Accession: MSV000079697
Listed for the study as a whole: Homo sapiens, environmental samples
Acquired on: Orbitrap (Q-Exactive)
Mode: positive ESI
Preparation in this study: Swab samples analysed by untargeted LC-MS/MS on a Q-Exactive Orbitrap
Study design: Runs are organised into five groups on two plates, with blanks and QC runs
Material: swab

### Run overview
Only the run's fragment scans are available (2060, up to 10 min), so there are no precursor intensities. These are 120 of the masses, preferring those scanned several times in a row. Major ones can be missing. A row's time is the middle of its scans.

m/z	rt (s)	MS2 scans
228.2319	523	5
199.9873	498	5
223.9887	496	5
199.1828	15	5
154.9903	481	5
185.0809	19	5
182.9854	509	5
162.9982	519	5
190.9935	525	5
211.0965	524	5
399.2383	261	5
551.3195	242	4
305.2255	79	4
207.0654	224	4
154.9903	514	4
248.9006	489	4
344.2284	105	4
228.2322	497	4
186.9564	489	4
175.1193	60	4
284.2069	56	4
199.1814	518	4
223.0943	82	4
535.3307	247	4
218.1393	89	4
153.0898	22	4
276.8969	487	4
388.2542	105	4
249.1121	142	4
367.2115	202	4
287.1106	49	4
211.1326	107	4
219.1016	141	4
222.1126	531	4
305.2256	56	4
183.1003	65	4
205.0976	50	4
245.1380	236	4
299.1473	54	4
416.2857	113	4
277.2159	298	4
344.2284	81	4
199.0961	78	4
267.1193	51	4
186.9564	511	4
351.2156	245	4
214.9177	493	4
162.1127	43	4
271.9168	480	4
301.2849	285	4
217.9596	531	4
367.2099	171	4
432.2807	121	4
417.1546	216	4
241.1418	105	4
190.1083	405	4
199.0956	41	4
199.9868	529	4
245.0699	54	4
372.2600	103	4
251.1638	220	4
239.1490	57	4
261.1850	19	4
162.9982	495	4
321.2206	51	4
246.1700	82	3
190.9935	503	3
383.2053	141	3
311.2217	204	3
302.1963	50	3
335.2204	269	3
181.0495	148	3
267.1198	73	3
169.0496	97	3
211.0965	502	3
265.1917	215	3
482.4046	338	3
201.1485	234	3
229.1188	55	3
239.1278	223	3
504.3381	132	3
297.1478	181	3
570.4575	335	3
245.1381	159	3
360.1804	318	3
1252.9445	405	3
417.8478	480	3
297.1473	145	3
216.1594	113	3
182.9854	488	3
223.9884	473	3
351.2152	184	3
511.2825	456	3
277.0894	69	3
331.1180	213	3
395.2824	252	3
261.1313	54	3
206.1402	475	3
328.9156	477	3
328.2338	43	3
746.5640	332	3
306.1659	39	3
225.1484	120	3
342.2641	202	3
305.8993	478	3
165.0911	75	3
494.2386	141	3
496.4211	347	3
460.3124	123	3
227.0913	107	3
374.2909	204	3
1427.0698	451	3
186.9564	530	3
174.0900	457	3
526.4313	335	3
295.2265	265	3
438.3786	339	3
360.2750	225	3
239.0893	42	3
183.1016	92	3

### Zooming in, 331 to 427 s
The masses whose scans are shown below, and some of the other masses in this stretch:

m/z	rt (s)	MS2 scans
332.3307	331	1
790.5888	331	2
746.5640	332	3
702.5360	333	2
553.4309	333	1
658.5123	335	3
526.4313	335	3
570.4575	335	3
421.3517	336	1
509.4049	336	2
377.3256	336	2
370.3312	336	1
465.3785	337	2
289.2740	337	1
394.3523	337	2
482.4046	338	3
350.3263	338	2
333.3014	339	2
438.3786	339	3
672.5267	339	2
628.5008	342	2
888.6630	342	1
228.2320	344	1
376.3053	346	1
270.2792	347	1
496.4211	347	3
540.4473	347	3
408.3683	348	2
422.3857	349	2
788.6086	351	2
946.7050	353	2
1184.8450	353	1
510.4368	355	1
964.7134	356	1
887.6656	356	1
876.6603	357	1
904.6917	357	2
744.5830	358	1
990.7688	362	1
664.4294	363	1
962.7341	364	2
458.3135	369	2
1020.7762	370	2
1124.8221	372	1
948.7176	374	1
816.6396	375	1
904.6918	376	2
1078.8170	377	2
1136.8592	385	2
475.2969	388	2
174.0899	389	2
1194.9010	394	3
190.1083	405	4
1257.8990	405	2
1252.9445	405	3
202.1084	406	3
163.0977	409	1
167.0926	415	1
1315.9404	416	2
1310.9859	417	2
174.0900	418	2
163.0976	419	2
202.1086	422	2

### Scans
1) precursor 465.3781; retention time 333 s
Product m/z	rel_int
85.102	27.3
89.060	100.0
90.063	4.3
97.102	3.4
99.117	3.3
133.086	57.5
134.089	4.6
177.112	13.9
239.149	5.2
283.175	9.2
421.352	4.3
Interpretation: Likely formula C25H52O7 ([M+H]+, ion C25H53O7+). Likely class: Organooxygen compounds.
Peak assignments: 421.352 C23H49O6+ loss of C2H4O; 283.175 C12H27O7+; 239.149 C10H23O6+; 85.102 C6H13+

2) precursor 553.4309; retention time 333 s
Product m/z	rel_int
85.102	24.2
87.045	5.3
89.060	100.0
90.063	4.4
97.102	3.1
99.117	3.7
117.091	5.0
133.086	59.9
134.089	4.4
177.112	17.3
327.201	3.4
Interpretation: Likely formula C29H60O9 ([M+H]+, ion C29H61O9+). Likely class: Organooxygen compounds.
Peak assignments: 177.112 C8H17O4+; 133.086 C6H13O3+; 117.091 C6H13O2+; 89.060 C4H9O2+; 87.045 C4H7O2+; 85.102 C6H13+
Possible structures for C29H60O9 [M+H]+ (probability): 0.36 CCCCCCCCCCCCCOCCOCCOCCOCCOCCOCCOCCOCCO; 0.05 CC(C)CCCCCCCCCCOCCOCCOCCOCCOCCOCCOCCOCCO; 0.59 not listed

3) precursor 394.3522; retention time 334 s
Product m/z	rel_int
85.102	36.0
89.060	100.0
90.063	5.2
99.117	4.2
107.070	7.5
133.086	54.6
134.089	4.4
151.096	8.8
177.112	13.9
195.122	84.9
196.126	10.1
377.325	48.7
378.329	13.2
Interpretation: Likely formula C21H44O5 ([M+NH4]+, ion C21H48NO5+). Likely class: Organooxygen compounds.
Peak assignments: 377.325 C21H45O5+ loss of NH3; 195.122 C8H19O5+; 151.096 C6H15O4+; 107.070 C4H11O3+; 99.117 C7H15+; 85.102 C6H13+

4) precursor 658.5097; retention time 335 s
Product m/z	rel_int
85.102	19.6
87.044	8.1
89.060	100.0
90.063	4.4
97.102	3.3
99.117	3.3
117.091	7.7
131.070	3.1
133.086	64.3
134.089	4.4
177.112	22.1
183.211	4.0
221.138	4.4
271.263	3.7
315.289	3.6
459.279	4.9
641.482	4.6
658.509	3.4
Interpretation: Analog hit: Polidocanol | CCCCCCCCCCCCOCCOCCOCCOCCOCCOCCOCCOCCOCCO | [M+NH4]+ | delta +58.0419 | +C3H6O. That gives C33H68O11 ([M+NH4]+). The scaffold is a hypothesis.
Peak assignments: 658.509 precursor; 641.482 C33H69O11+ loss of NH3; 315.289 C19H39O3+; 271.263 C17H35O2+; 221.138 C10H21O5+; 177.112 C8H17O4+; 133.086 C6H13O3+; 131.070 C6H11O3+; 117.091 C6H13O2+; 99.117 C7H15+; 97.102 C7H13+; 89.060 C4H9O2+; 87.044 C4H7O2+; 85.102 C6H13+

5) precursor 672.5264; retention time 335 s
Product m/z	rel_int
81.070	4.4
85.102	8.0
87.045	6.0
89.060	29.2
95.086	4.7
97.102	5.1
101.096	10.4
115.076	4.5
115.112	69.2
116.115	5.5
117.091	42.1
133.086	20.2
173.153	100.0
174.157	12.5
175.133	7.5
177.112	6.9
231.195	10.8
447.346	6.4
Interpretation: Likely formula C34H70O11 ([M+NH4]+, ion C34H74NO11+). Likely class: Organooxygen compounds.
Peak assignments: 231.195 C13H27O3+; 177.112 C8H17O4+; 175.133 C9H19O3+; 173.153 C10H21O2+; 133.086 C6H13O3+; 117.091 C6H13O2+; 115.112 C7H15O+; 115.076 C6H11O2+; 101.096 C6H13O+; 97.102 C7H13+; 95.086 C7H11+; 89.060 C4H9O2+; 87.045 C4H7O2+; 85.102 C6H13+; 81.070 C6H9+
Possible structures for C34H70O11 [M+NH4]+ (probability): 0.15 CCCCOC(C)COC(C)COC(C)COC(C)COC(C)COC(C)COC(C)COC(C)COC(C)COC(C)CO; 0.12 CCCCOCC(C)OCC(C)OCC(C)OCC(C)OCC(C)OCC(C)OCC(C)OCC(C)OCC(C)OCC(C)O (in silico); 0.73 not listed

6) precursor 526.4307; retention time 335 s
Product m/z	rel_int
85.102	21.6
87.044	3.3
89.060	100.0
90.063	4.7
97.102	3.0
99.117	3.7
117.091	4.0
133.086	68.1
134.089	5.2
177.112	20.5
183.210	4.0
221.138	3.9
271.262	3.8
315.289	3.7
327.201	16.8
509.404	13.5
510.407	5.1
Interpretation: Likely formula C27H56O8 ([M+NH4]+, ion C27H60NO8+). Likely class: Organooxygen compounds.
Peak assignments: 509.404 C27H57O8+ loss of NH3; 327.201 C14H31O8+; 85.102 C6H13+
Possible structures for C27H56O8 [M+NH4]+ (probability): 0.19 CCCCCCCCCCCCCOCCOCCOCCOCCOCCOCCOCCO; 0.10 CCCCCCCCCCCC(C)OCCOCCOCCOCCOCCOCCOCCO (in silico); 0.71 not listed

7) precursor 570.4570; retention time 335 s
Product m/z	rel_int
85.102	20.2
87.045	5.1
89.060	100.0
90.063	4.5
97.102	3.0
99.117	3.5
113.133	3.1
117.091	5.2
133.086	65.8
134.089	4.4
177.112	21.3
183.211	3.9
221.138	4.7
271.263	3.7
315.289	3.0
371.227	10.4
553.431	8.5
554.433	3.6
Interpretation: Elutes with scan 2, and together they fit one molecule, C29H60O9, as [M+H]+ there and [M+NH4]+ here. So this ion is probably C29H64NO9+.
Peak assignments: 553.431 C29H61O9+ loss of NH3; 371.227 C16H35O9+; 271.263 C17H35O2+; 221.138 C10H21O5+; 183.211 C13H27+; 177.112 C8H17O4+; 133.086 C6H13O3+; 117.091 C6H13O2+; 113.133 C8H17+; 99.117 C7H15+; 97.102 C7H13+; 89.060 C4H9O2+; 87.045 C4H7O2+; 85.102 C6H13+

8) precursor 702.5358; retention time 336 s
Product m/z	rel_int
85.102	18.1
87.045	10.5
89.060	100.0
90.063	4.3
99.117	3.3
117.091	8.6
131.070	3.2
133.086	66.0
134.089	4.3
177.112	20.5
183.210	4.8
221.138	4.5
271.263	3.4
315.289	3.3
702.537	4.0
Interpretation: Likely formula C35H72O12 ([M+NH4]+, ion C35H76NO12+). Likely class: Organooxygen compounds.
Peak assignments: 702.537 precursor; 221.138 C10H21O5+; 183.210 C13H27+; 177.112 C8H17O4+; 133.086 C6H13O3+; 117.091 C6H13O2+; 89.060 C4H9O2+; 87.045 C4H7O2+; 85.102 C6H13+

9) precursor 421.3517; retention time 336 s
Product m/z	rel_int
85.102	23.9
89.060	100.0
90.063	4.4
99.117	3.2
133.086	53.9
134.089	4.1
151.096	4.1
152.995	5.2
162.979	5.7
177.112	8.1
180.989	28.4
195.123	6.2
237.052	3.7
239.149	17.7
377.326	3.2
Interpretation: Likely formula C23H48O6 ([M+H]+, ion C23H49O6+). Likely class: Organooxygen compounds.
Peak assignments: 239.149 C10H23O6+; 195.123 C8H19O5+; 151.096 C6H15O4+; 85.102 C6H13+

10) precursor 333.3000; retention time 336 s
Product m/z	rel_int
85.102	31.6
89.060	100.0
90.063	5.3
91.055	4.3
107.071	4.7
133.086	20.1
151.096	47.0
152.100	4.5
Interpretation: The ion is C19H41O4+. Likely class: Organooxygen compounds.
Peak assignments: 151.096 C6H15O4+; 107.071 C4H11O3+; 91.055 C7H7+; 85.102 C6H13+

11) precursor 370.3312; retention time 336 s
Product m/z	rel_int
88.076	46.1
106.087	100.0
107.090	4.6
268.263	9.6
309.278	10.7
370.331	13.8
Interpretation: Level 3: C22H43NO3 | [M+H]+ | FA 18:1 amide of diethanolamine or isomer. Class: N-acyl amide.
Peak assignments: 370.331 precursor; 309.278 C20H37O2+ loss of C2H7NO; 106.087 C4H12NO2+; 88.076 C4H10NO+

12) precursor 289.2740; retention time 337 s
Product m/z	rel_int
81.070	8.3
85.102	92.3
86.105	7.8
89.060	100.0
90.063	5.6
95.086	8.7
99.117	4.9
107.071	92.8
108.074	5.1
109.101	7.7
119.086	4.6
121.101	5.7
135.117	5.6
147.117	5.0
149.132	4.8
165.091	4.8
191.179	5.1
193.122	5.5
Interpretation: Likely formula C17H36O3 ([M+H]+, ion C17H37O3+).
Peak assignments: 191.179 C14H23+; 149.132 C11H17+; 135.117 C10H15+; 109.101 C8H13+; 107.071 C4H11O3+; 99.117 C7H15+; 95.086 C7H11+; 85.102 C6H13+; 81.070 C6H9+
Possible structures for C17H36O3 [M+H]+ (probability): 0.10 2-(2-tridecoxyethoxy)ethanol, CCCCCCCCCCCCCOCCOCCO; 0.90 not listed

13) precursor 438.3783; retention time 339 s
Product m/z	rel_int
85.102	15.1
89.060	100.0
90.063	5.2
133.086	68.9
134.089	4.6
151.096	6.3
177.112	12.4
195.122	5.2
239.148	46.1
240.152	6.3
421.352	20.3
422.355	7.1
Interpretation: Appears at about the same time as scan 9, and together they fit one molecule, C23H48O6, as [M+H]+ there and [M+NH4]+ here. That would make the ion C23H52NO6+.
Peak assignments: 421.352 C23H49O6+ loss of NH3; 239.148 C10H23O6+; 195.122 C8H19O5+; 151.096 C6H15O4+; 85.102 C6H13+

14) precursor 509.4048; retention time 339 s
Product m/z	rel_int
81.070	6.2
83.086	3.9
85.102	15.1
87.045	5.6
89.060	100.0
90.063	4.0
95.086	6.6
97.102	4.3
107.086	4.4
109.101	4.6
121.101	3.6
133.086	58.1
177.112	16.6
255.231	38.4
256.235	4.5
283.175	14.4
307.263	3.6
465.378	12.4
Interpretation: Appears at about the same time as scan 6, and the two masses fit one molecule, C27H56O8, as [M+NH4]+ there and [M+H]+ here. That would make the ion C27H57O8+.
Peak assignments: 465.378 C25H53O7+ loss of C2H4O; 283.175 C12H27O7+; 255.231 C16H31O2+; 109.101 C8H13+; 107.086 C8H11+; 97.102 C7H13+; 95.086 C7H11+; 87.045 C4H7O2+; 85.102 C6H13+; 81.070 C6H9+
Possible structures for C27H56O8 [M+H]+ (probability): 0.11 CCCCCCCCCCCCCOCCOCCOCCOCCOCCOCCOCCO; 0.05 CC(C)CCCCCCCCCCOCCOCCOCCOCCOCCOCCOCCO; 0.84 not listed

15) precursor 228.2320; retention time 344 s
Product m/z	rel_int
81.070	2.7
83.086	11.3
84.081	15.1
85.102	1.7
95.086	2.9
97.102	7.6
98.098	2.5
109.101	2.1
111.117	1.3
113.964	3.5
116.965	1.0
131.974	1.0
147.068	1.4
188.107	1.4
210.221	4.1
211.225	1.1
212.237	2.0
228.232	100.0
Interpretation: The ion is C14H30NO+.
Peak assignments: 228.232 precursor; 210.221 C14H28N+ loss of H2O; 111.117 C8H15+; 109.101 C8H13+; 97.102 C7H13+; 95.086 C7H11+; 85.102 C6H13+; 84.081 C5H10N+; 83.086 C6H11+; 81.070 C6H9+

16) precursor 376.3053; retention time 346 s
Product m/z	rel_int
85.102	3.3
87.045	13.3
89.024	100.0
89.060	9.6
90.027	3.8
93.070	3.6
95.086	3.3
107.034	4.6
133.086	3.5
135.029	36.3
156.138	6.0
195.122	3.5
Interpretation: Best ion formula, uncertain: C20H42NO5+.
Peak assignments: 156.138 C9H18NO+; 135.029 C4H7O5+; 107.034 C3H7O4+; 89.024 C3H5O3+; 87.045 C4H7O2+

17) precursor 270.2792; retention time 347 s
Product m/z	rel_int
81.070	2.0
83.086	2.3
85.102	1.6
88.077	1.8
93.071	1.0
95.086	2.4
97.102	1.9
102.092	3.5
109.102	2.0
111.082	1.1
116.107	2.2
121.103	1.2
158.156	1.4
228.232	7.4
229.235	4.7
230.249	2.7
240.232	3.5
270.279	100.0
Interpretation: Likely formula C17H35NO ([M+H]+, ion C17H36NO+).
Peak assignments: 270.279 precursor; 240.232 C15H30NO+ loss of C2H6; 230.249 C14H32NO+ loss of C3H4; 228.232 C14H30NO+ loss of C3H6; 116.107 C6H14NO+; 109.102 C8H13+; 102.092 C5H12NO+; 97.102 C7H13+; 95.086 C7H11+; 85.102 C6H13+; 83.086 C6H11+; 81.070 C6H9+

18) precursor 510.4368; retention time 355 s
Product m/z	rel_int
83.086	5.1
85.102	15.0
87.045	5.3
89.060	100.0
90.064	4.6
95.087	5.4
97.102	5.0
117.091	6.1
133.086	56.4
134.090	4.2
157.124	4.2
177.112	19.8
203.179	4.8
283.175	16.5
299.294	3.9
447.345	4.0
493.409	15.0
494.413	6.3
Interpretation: Likely formula C27H56O7 ([M+NH4]+, ion C27H60NO7+). Likely class: Organooxygen compounds.
Peak assignments: 493.409 C27H57O7+ loss of NH3; 283.175 C12H27O7+; 203.179 C15H23+; 117.091 C6H13O2+; 97.102 C7H13+; 87.045 C4H7O2+; 85.102 C6H13+; 83.086 C6H11+
Possible structures for C27H56O7 [M+NH4]+ (probability): 0.50 CCCCCCCCCCCCCCCOCCOCCOCCOCCOCCOCCO; 0.50 not listed

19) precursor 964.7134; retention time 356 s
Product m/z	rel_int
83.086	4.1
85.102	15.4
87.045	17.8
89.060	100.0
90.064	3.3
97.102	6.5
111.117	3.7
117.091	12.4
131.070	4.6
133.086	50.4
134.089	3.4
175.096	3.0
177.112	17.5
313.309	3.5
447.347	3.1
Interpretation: Likely formula C48H98O17 ([M+NH4]+, ion C48H102NO17+).
Peak assignments: 177.112 C8H17O4+; 133.086 C6H13O3+; 131.070 C6H11O3+; 117.091 C6H13O2+; 97.102 C7H13+; 89.060 C4H9O2+; 87.045 C4H7O2+; 85.102 C6H13+; 83.086 C6H11+

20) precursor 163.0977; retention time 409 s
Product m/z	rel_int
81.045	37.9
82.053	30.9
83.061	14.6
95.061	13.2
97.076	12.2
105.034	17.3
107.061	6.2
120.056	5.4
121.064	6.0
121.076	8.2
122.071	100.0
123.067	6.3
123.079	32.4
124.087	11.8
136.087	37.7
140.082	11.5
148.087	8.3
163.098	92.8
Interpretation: The ion is C8H11N4+.
Peak assignments: 163.098 precursor; 136.087 C7H10N3+ loss of HCN; 124.087 C6H10N3+ loss of C2HN; 122.071 C6H8N3+ loss of C2H3N; 121.076 C7H9N2+ loss of CH2N2; 120.056 C6H6N3+ loss of C2H5N; 107.061 C6H7N2+ loss of C2H4N2; 97.076 C5H9N2+ loss of C3H2N2; 95.061 C5H7N2+ loss of C3H4N2; 83.061 C4H7N2+ loss of C4H4N2; 81.045 C4H5N2+ loss of C4H6N2

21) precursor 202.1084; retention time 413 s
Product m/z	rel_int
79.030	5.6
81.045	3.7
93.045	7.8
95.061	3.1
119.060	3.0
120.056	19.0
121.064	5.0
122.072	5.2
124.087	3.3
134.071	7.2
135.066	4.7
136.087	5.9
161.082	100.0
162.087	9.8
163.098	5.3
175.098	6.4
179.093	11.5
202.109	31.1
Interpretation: The ion is C10H12N5+.
Peak assignments: 202.109 precursor; 175.098 C9H11N4+ loss of HCN; 163.098 C8H11N4+ loss of C2HN; 161.082 C8H9N4+ loss of C2H3N; 136.087 C7H10N3+ loss of C3H2N2; 135.066 C6H7N4+ loss of C4H5N; 134.071 C7H8N3+ loss of C3H4N2; 122.072 C6H8N3+ loss of C4H4N2; 120.056 C6H6N3+ loss of C4H6N2; 93.045 C5H5N2+; 79.030 C4H3N2+

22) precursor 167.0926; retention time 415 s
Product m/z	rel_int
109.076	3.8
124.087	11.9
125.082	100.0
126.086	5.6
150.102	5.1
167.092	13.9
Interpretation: The ion is C7H11N4O+. Likely class: Organonitrogen compounds.
Peak assignments: 167.092 precursor; 125.082 C5H9N4+ loss of C2H2O; 124.087 C6H10N3+ loss of HNCO

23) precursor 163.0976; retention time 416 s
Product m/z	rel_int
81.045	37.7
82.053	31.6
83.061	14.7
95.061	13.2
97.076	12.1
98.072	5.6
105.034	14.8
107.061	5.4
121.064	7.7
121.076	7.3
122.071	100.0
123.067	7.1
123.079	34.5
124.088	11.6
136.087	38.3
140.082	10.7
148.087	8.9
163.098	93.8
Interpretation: The ion is C8H11N4+.
Peak assignments: 163.098 precursor; 136.087 C7H10N3+ loss of HCN; 124.088 C6H10N3+ loss of C2HN; 122.071 C6H8N3+ loss of C2H3N; 121.076 C7H9N2+ loss of CH2N2; 107.061 C6H7N2+ loss of C2H4N2; 98.072 C4H8N3+ loss of C4H3N; 97.076 C5H9N2+ loss of C3H2N2; 95.061 C5H7N2+ loss of C3H4N2; 83.061 C4H7N2+ loss of C4H4N2; 81.045 C4H5N2+ loss of C4H6N2

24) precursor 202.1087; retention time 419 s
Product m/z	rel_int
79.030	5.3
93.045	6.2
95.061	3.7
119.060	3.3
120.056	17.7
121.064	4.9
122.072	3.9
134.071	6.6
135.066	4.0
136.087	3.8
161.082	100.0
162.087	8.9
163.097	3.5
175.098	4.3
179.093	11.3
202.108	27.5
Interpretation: The ion is C10H12N5+.
Peak assignments: 202.108 precursor; 175.098 C9H11N4+ loss of HCN; 161.082 C8H9N4+ loss of C2H3N; 135.066 C6H7N4+ loss of C4H5N; 134.071 C7H8N3+ loss of C3H4N2; 120.056 C6H6N3+ loss of C4H6N2; 93.045 C5H5N2+; 79.030 C4H3N2+

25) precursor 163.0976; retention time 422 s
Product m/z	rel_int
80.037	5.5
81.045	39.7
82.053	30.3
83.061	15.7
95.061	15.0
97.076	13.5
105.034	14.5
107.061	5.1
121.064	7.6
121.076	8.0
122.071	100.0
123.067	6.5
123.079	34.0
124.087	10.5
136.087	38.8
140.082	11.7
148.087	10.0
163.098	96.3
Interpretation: The ion is C8H11N4+.
Peak assignments: 163.098 precursor; 136.087 C7H10N3+ loss of HCN; 124.087 C6H10N3+ loss of C2HN; 122.071 C6H8N3+ loss of C2H3N; 121.076 C7H9N2+ loss of CH2N2; 107.061 C6H7N2+ loss of C2H4N2; 97.076 C5H9N2+ loss of C3H2N2; 95.061 C5H7N2+ loss of C3H4N2; 83.061 C4H7N2+ loss of C4H4N2; 81.045 C4H5N2+ loss of C4H6N2

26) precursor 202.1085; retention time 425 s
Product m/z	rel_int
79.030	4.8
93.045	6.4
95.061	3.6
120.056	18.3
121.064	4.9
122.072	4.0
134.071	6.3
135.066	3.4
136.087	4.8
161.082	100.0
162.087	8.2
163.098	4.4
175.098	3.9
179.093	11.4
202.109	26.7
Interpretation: The ion is C10H12N5+.
Peak assignments: 202.109 precursor; 163.098 C8H11N4+ loss of C2HN; 161.082 C8H9N4+ loss of C2H3N; 136.087 C7H10N3+ loss of C3H2N2; 134.071 C7H8N3+ loss of C3H4N2; 120.056 C6H6N3+ loss of C4H6N2; 93.045 C5H5N2+; 79.030 C4H3N2+

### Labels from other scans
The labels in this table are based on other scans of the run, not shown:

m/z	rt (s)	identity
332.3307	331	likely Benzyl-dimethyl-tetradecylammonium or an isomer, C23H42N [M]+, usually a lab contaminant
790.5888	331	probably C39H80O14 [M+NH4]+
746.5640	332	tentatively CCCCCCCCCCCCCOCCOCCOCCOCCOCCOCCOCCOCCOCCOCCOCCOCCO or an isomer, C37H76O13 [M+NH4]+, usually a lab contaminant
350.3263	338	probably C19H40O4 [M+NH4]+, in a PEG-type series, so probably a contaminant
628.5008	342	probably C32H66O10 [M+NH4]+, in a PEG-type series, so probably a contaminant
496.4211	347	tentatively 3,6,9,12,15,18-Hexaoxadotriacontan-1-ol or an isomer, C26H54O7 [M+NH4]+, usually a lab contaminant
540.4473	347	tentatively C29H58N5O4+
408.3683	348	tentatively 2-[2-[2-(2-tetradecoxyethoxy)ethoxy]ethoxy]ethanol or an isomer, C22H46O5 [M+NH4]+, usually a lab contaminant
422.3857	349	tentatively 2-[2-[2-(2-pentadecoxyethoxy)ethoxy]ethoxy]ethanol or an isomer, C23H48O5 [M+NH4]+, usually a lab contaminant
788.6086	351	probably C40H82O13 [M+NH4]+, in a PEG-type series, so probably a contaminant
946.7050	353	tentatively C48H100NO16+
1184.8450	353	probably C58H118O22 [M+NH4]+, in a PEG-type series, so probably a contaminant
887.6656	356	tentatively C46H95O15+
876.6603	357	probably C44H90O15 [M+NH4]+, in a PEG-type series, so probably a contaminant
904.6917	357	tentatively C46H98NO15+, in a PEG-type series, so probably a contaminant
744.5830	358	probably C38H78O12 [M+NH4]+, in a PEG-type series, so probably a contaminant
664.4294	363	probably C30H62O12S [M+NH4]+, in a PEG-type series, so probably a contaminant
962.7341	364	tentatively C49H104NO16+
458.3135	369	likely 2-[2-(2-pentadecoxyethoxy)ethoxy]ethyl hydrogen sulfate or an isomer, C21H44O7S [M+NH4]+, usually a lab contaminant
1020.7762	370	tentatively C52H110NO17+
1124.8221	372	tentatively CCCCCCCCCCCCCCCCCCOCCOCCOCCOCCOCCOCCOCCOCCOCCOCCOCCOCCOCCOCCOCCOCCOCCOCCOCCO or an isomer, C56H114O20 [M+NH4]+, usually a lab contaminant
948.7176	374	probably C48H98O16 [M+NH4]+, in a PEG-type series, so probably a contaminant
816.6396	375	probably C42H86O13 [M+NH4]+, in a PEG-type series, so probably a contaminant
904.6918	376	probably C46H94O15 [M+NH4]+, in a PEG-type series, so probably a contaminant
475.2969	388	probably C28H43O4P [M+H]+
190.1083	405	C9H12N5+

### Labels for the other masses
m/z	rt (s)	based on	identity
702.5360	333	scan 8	probably C35H72O12 [M+NH4]+
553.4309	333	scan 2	probably C29H60O9 [M+H]+, in a PEG-type series, so probably a contaminant
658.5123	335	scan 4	probably C33H68O11 [M+NH4]+
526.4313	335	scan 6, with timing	probably [M+NH4]+ of the molecule that gives 509.4049 (C27H56O8), in a PEG-type series, so probably a contaminant
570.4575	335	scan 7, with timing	probably [M+NH4]+ of the molecule that gives 553.4309 (C29H60O9), in a PEG-type series, so probably a contaminant
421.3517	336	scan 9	probably C23H48O6 [M+H]+, in a PEG-type series, so probably a contaminant
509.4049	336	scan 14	probably C27H56O8 [M+H]+, in a PEG-type series, so probably a contaminant
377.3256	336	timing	probably [M+H]+ of the molecule that gives 394.3523 (C21H44O5), in a PEG-type series, so probably a contaminant
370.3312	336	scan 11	tentatively FA 18:1 amide of diethanolamine or an isomer, C22H43NO3 [M+H]+, usually a lab contaminant
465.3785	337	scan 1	probably C25H52O7 [M+H]+, in a PEG-type series, so probably a contaminant
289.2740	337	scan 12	probably C17H36O3 [M+H]+
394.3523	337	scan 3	probably C21H44O5 [M+NH4]+, in a PEG-type series, so probably a contaminant
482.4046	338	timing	probably [M+NH4]+ of the molecule that gives 465.3785 (C25H52O7), in a PEG-type series, so probably a contaminant
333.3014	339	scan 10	C19H41O4+
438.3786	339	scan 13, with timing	probably [M+NH4]+ of the molecule that gives 421.3517 (C23H48O6), in a PEG-type series, so probably a contaminant
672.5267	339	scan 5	probably C34H70O11 [M+NH4]+, in a PEG-type series, so probably a contaminant
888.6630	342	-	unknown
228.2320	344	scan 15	C14H30NO+
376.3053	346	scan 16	tentatively C20H42NO5+
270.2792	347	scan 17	probably C17H35NO [M+H]+
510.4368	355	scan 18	probably C27H56O7 [M+NH4]+
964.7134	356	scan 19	probably C48H98O17 [M+NH4]+, in a PEG-type series, so probably a contaminant
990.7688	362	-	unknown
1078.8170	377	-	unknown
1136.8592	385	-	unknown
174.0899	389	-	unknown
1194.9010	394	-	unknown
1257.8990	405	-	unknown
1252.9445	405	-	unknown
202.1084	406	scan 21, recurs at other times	C10H12N5+ (perhaps background, or a peak's tail)
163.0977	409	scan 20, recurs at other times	C8H11N4+ (perhaps background, or a peak's tail)
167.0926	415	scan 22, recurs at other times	C7H11N4O+ (perhaps background, or a peak's tail)
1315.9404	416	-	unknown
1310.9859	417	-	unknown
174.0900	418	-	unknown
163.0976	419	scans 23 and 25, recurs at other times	C8H11N4+ (perhaps background, or a peak's tail)
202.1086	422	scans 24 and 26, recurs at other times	C10H12N5+ (perhaps background, or a peak's tail)

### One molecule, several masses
- At 333 s, 2 masses probably come from one molecule, C29H60O9, in a PEG-type series, so probably a contaminant: 553.4309 [M+H]+ and 570.4575 [M+NH4]+.
- At 336 s, 2 masses probably come from one molecule, C23H48O6, in a PEG-type series, so probably a contaminant: 421.3517 [M+H]+ and 438.3786 [M+NH4]+.
- At 336 s, 2 masses probably come from one molecule, C27H56O8, in a PEG-type series, so probably a contaminant: 509.4049 [M+H]+ and 526.4313 [M+NH4]+.
- At 337 s, 2 masses probably come from one molecule, C25H52O7, in a PEG-type series, so probably a contaminant: 465.3785 [M+H]+ and 482.4046 [M+NH4]+.
- At 337 s, 2 masses probably come from one molecule, C21H44O5, in a PEG-type series, so probably a contaminant: 394.3523 [M+NH4]+ and 377.3256 [M+H]+.